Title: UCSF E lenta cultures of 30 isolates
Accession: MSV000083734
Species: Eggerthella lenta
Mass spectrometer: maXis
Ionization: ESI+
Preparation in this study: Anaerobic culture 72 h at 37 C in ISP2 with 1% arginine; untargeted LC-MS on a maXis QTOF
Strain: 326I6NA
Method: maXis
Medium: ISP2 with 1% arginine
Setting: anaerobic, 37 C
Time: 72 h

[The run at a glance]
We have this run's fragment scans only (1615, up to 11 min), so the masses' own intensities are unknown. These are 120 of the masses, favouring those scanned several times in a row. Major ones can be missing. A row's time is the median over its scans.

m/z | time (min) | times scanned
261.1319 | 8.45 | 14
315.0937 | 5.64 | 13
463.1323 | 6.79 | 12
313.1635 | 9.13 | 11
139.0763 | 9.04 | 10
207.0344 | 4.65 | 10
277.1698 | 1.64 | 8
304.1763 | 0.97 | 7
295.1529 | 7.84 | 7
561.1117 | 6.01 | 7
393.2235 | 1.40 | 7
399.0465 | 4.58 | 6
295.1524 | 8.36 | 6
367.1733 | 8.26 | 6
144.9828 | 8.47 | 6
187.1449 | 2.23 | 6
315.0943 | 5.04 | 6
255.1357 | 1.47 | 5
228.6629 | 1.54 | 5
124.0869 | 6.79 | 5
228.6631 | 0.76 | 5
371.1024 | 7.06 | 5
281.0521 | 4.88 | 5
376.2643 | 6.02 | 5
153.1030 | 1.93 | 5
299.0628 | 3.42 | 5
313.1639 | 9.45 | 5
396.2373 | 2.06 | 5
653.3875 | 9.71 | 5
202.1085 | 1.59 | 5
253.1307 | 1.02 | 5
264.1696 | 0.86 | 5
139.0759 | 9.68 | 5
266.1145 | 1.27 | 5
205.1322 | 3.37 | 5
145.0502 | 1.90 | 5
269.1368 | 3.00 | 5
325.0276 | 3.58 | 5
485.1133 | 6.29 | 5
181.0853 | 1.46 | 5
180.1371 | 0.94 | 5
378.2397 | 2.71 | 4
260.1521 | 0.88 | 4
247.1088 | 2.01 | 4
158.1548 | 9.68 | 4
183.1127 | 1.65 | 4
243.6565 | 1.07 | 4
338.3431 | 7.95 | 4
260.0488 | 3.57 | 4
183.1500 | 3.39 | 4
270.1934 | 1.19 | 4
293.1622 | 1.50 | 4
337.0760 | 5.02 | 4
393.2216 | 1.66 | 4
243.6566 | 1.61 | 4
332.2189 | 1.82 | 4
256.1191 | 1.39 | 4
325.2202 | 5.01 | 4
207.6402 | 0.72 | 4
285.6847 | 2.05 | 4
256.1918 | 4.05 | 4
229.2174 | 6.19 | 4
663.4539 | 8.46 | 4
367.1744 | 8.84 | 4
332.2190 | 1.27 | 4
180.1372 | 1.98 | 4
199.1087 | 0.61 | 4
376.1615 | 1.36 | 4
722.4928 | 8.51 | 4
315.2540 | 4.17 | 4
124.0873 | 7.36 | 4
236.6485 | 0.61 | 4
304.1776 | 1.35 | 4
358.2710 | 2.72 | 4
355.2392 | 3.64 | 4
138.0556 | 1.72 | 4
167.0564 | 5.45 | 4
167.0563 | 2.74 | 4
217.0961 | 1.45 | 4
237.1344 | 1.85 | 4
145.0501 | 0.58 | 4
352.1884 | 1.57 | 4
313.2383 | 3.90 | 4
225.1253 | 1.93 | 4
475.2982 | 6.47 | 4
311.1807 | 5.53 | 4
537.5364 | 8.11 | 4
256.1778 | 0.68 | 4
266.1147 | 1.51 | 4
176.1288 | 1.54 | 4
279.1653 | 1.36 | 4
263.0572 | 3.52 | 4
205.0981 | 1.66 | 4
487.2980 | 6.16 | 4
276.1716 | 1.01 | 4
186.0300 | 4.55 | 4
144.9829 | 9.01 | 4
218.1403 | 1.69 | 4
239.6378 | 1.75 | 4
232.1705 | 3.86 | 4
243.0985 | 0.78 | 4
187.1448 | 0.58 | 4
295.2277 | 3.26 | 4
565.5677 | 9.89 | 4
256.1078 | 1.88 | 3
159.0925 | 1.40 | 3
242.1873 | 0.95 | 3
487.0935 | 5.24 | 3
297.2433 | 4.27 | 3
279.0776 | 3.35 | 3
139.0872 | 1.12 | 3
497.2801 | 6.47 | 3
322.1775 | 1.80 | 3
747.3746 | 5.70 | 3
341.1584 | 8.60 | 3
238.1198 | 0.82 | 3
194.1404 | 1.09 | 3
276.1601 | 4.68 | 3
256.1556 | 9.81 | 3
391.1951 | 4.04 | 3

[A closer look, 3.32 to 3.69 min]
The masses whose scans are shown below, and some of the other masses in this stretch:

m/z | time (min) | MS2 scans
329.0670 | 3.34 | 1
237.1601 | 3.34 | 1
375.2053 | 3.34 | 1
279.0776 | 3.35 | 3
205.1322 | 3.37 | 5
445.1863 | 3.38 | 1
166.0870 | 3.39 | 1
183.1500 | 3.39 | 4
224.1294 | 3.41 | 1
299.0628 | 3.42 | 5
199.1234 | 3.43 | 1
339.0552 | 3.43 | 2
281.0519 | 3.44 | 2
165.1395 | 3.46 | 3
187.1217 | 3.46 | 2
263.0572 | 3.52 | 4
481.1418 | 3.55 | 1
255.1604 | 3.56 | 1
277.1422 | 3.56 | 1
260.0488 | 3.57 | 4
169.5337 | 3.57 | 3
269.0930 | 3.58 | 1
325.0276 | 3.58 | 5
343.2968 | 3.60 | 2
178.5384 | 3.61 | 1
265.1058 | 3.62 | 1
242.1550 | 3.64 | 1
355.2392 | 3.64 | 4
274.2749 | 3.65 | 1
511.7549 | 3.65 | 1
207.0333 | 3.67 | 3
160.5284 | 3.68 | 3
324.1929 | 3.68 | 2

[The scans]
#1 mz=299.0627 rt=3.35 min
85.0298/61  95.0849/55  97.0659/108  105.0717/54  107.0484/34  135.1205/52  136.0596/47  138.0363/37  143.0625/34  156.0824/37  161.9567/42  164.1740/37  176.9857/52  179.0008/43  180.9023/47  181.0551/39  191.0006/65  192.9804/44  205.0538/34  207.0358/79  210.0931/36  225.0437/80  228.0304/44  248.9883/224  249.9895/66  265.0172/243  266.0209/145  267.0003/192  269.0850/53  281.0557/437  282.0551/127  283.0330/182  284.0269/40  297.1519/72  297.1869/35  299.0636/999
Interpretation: Low-mass fragments fit 97.0659 C6H9O+, 95.0849 C7H11+.

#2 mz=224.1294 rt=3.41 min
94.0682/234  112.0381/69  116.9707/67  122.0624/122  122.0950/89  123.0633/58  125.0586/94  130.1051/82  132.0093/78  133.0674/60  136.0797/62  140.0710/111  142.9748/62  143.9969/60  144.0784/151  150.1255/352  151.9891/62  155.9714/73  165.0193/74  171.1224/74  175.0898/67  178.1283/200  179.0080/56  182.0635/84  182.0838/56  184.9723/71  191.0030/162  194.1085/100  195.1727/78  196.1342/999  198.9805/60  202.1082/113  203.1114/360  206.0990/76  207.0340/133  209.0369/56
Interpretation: Ion formula probably C12H18NO3+.

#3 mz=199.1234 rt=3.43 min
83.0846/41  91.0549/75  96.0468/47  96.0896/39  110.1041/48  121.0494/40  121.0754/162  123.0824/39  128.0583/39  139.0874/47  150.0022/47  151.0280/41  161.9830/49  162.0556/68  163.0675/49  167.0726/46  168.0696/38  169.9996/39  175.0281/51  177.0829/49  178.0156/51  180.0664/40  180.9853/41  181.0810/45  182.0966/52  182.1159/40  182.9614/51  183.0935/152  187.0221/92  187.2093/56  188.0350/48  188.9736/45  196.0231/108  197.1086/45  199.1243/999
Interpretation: C13H15N2+; most likely C13H14N2 as [M+H]+. No structure assigned.

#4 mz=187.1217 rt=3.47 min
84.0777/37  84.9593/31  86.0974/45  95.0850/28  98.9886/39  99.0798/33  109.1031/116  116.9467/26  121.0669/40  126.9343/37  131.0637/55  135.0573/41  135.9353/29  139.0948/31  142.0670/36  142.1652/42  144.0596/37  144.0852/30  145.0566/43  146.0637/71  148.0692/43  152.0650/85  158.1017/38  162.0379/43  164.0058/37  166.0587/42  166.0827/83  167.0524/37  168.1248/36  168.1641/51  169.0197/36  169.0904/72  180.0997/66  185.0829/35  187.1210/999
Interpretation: Ion formula probably C10H16N2Na+. This ion alone may not settle the call.

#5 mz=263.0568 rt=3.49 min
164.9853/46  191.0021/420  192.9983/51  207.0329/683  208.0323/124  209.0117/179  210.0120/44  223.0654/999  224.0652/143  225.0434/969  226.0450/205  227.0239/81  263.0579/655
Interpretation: Likely siloxane background ion. (p = 0.95)

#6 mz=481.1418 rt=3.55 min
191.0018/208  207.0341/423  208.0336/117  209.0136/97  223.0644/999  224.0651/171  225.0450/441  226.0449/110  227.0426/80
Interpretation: Likely siloxane background ion. (p = 0.95)

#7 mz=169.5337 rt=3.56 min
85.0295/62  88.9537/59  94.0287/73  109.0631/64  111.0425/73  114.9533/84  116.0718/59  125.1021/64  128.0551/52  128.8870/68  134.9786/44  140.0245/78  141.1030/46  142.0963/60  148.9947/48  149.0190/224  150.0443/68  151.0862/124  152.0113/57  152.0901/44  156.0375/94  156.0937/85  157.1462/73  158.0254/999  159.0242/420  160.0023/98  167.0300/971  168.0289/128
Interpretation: Unknown.

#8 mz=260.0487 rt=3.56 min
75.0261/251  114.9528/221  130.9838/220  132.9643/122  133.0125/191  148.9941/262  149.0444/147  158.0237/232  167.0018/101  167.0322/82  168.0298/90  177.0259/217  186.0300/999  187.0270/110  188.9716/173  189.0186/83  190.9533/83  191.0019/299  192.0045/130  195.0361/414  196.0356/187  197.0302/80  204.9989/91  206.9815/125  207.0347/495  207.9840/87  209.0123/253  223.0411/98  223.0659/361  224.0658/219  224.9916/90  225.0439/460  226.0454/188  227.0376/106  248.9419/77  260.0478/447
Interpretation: Likely metal adduct ion. (p = 0.54)

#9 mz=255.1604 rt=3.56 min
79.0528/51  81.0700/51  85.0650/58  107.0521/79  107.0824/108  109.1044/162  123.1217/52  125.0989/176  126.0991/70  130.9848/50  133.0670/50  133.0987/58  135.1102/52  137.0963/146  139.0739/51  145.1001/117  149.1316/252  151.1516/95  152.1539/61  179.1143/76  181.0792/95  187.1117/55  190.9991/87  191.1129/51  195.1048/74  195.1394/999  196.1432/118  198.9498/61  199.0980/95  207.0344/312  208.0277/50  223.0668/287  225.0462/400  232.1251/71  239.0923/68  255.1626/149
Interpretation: Ion formula probably C14H23O4+.

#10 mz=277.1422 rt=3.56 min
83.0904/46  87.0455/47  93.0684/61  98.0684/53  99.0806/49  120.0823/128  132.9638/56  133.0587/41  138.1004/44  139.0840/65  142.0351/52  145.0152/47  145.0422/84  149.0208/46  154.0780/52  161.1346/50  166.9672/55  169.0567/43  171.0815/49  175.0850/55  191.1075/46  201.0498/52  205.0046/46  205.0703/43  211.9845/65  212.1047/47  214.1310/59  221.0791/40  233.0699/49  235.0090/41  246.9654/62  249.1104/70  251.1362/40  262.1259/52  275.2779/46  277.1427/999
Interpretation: Losses from the precursor: C2H4 to 249.1104, C4H8 to 221.0791.

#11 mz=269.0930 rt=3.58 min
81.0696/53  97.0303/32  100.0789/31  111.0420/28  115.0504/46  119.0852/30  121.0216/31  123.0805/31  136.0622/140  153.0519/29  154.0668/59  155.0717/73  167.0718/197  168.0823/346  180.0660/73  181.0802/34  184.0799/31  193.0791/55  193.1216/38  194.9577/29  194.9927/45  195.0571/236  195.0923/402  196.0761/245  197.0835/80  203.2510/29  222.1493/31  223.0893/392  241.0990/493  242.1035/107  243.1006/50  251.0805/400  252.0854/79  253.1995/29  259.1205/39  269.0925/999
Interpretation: C15H13N2O3+; most likely C15H12N2O3 as [M+H]+. No structure assigned.

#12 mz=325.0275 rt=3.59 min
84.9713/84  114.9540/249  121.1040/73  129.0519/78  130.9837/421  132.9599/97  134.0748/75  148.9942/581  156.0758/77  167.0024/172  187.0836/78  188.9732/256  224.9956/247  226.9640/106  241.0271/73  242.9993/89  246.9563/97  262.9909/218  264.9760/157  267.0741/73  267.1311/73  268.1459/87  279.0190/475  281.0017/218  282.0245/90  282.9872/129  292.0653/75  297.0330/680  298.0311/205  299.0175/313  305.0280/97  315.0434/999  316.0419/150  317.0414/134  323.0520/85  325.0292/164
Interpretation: Reads as calcium adduct ion (CaC9H17O8S+). (p = 0.61)

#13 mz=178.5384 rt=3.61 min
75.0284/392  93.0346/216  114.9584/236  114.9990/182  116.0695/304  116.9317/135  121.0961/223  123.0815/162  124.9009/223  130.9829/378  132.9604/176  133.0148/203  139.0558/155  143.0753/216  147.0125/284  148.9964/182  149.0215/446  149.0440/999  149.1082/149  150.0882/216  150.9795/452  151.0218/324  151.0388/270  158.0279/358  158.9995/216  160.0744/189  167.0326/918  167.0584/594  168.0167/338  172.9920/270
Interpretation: Unassigned.

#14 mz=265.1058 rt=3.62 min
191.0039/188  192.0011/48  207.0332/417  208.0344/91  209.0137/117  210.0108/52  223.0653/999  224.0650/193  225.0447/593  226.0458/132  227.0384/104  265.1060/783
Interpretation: Likely siloxane background ion. (p = 0.95)

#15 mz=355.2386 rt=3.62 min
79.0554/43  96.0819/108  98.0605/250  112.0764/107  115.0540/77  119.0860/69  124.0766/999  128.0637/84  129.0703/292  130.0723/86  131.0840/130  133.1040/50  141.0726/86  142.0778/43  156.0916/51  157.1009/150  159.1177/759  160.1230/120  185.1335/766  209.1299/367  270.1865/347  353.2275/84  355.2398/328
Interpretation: Ion formula probably C22H31N2O2+. (p = 0.77).
Peaks:
355.2398 C22H31N2O2+ precursor
270.1865 C18H24NO+
209.1299 C11H17N2O2+
185.1335 C14H17+
159.1177 C12H15+
157.1009 C12H13+
129.0703 C10H9+
124.0766 C7H10NO+
119.0860 C9H11+
115.0540 C9H7+
112.0764 C6H10NO+
98.0605 C5H8NO+
96.0819 C6H10N+

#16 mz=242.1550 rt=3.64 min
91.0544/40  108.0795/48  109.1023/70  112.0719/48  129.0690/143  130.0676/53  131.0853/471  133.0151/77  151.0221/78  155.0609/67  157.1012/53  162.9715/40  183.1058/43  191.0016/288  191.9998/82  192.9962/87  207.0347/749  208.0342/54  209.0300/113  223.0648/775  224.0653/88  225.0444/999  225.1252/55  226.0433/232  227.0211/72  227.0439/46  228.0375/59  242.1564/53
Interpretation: Ion formula C16H20NO+; adduct and structure open. Much of the strong signal is not assigned to this ion.

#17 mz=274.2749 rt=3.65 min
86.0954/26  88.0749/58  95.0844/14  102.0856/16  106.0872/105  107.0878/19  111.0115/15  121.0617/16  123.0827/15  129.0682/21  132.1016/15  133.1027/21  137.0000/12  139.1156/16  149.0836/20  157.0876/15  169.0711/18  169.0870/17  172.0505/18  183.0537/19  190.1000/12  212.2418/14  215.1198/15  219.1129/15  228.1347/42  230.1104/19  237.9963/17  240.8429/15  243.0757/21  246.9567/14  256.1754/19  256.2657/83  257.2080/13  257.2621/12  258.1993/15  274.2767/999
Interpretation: Low-mass fragments fit 106.0872 C4H12NO2+, 88.0749 C4H10NO+.

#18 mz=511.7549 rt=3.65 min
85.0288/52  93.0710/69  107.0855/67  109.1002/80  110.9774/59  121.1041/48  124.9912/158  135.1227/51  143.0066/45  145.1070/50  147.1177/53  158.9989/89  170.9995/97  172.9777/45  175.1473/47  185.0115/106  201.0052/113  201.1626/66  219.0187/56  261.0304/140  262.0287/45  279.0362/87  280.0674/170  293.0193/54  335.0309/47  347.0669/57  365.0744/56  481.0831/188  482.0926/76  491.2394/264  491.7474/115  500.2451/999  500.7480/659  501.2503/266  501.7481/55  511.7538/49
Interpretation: Losses from the precursor: HF to 491.7474. Low-mass fragments fit 147.1177 C11H15+, 107.0855 C8H11+, 93.0710 C7H9+, 85.0288 C4H5O2+.

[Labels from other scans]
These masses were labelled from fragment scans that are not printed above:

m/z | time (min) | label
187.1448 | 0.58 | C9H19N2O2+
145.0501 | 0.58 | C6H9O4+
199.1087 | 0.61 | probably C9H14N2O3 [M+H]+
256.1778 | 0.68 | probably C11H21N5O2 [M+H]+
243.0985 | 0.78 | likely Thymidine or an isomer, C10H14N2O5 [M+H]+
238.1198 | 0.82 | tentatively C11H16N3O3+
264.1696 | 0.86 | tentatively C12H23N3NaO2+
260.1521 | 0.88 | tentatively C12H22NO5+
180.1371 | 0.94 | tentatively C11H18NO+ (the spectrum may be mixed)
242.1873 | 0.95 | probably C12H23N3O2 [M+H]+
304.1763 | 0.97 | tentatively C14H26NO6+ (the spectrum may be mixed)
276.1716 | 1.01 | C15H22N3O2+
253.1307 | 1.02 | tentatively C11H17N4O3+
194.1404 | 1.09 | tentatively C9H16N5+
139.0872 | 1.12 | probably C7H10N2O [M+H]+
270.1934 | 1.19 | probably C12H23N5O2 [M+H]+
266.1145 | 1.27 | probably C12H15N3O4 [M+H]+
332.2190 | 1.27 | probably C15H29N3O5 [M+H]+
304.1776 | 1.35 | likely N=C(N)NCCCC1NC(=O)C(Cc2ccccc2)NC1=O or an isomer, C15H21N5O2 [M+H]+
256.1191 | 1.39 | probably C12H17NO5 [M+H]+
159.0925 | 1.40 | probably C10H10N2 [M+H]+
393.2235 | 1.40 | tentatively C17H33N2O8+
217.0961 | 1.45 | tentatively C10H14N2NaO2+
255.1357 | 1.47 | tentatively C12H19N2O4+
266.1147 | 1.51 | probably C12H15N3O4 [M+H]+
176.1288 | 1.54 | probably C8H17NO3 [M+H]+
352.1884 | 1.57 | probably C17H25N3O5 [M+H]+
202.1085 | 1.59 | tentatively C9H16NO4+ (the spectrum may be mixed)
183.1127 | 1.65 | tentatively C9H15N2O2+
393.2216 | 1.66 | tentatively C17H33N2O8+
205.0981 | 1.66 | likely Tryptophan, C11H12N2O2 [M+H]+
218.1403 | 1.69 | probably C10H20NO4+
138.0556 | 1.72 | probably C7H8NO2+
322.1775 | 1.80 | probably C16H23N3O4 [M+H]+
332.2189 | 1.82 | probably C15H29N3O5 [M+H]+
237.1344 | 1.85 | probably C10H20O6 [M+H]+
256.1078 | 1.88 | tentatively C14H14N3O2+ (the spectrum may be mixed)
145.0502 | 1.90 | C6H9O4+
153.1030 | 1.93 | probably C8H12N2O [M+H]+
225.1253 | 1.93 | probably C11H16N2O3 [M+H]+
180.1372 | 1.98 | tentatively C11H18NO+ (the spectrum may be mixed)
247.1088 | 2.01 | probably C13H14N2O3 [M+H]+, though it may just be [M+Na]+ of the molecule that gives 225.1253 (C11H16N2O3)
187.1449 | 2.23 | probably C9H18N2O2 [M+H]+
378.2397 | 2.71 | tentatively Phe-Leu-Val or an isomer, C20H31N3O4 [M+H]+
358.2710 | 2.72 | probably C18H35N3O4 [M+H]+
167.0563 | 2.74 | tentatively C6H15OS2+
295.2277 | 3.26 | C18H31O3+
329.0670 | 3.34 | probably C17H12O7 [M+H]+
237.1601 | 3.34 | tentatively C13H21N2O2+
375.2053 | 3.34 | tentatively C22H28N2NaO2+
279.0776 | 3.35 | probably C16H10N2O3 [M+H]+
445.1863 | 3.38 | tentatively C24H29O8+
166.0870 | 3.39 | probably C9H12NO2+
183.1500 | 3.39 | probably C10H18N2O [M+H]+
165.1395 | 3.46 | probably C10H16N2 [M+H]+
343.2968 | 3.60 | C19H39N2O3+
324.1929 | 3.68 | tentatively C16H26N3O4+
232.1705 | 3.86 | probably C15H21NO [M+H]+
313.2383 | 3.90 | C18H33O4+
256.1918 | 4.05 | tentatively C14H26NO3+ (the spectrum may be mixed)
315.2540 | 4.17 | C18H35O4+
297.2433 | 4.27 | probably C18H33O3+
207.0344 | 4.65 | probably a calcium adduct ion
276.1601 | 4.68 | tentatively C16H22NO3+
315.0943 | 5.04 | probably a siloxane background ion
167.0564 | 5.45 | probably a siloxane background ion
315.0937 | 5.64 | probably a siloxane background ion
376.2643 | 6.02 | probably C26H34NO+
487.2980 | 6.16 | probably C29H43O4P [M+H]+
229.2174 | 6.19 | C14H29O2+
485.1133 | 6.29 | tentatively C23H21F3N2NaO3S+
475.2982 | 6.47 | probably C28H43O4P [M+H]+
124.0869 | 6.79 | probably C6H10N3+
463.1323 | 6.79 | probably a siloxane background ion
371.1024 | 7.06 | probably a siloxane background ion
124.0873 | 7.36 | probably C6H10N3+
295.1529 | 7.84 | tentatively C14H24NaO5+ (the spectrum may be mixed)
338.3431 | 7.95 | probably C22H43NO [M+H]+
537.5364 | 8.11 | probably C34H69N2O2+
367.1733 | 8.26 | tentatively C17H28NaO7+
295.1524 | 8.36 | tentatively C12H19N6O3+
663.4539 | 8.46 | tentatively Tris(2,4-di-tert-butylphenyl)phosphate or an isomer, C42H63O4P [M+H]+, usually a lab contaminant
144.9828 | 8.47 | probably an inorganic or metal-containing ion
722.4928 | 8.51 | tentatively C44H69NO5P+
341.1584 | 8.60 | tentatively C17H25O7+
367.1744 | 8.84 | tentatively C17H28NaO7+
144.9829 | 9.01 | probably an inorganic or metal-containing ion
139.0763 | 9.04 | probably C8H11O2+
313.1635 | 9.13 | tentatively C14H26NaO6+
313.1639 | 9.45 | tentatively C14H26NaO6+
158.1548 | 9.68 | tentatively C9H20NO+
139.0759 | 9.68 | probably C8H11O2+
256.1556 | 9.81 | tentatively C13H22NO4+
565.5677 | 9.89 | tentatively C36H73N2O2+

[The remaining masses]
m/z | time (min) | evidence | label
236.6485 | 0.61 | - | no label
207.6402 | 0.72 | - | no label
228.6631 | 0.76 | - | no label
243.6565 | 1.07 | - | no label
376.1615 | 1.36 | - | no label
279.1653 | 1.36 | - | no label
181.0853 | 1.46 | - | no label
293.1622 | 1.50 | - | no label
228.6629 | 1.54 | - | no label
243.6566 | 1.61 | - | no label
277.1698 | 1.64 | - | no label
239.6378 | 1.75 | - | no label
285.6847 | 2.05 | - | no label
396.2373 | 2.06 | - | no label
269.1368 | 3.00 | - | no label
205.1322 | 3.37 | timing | probably [M+Na]+ of the molecule that gives 183.1500 (C10H18N2O)
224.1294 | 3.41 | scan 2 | tentatively C12H18NO3+
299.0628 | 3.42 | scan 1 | no label
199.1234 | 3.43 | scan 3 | probably C13H14N2 [M+H]+
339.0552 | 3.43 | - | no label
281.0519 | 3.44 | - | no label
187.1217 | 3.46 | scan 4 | tentatively C10H16N2Na+
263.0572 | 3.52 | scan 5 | probably a siloxane background ion
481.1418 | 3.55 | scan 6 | probably a siloxane background ion
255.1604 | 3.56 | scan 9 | tentatively C14H23O4+
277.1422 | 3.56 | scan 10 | no label
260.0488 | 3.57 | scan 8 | probably a metal adduct ion
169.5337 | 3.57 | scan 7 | no label
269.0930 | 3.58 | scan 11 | probably C15H12N2O3 [M+H]+
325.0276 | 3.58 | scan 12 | probably a calcium adduct ion
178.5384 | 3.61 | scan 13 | no label
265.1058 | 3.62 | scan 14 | probably a siloxane background ion
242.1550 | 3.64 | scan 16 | probably C16H20NO+ (the spectrum may be mixed)
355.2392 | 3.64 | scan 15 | tentatively C22H31N2O2+
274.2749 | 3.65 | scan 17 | no label
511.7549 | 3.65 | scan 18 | no label
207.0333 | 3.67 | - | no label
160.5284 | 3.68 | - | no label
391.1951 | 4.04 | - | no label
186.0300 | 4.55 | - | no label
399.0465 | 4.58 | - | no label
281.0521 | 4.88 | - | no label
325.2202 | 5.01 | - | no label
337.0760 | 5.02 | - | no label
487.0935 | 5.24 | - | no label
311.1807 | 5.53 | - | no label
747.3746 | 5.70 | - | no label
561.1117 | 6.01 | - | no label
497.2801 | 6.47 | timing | probably [M+Na]+ of the molecule that gives 475.2982 (C28H43O4P)
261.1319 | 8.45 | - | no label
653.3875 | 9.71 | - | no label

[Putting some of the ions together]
- At 3.39 min, 2 masses probably come from one molecule, C10H18N2O: 183.1500 [M+H]+ and 205.1322 [M+Na]+.
- At 6.47 min, 2 masses probably come from one molecule, C28H43O4P: 475.2982 [M+H]+ and 497.2801 [M+Na]+.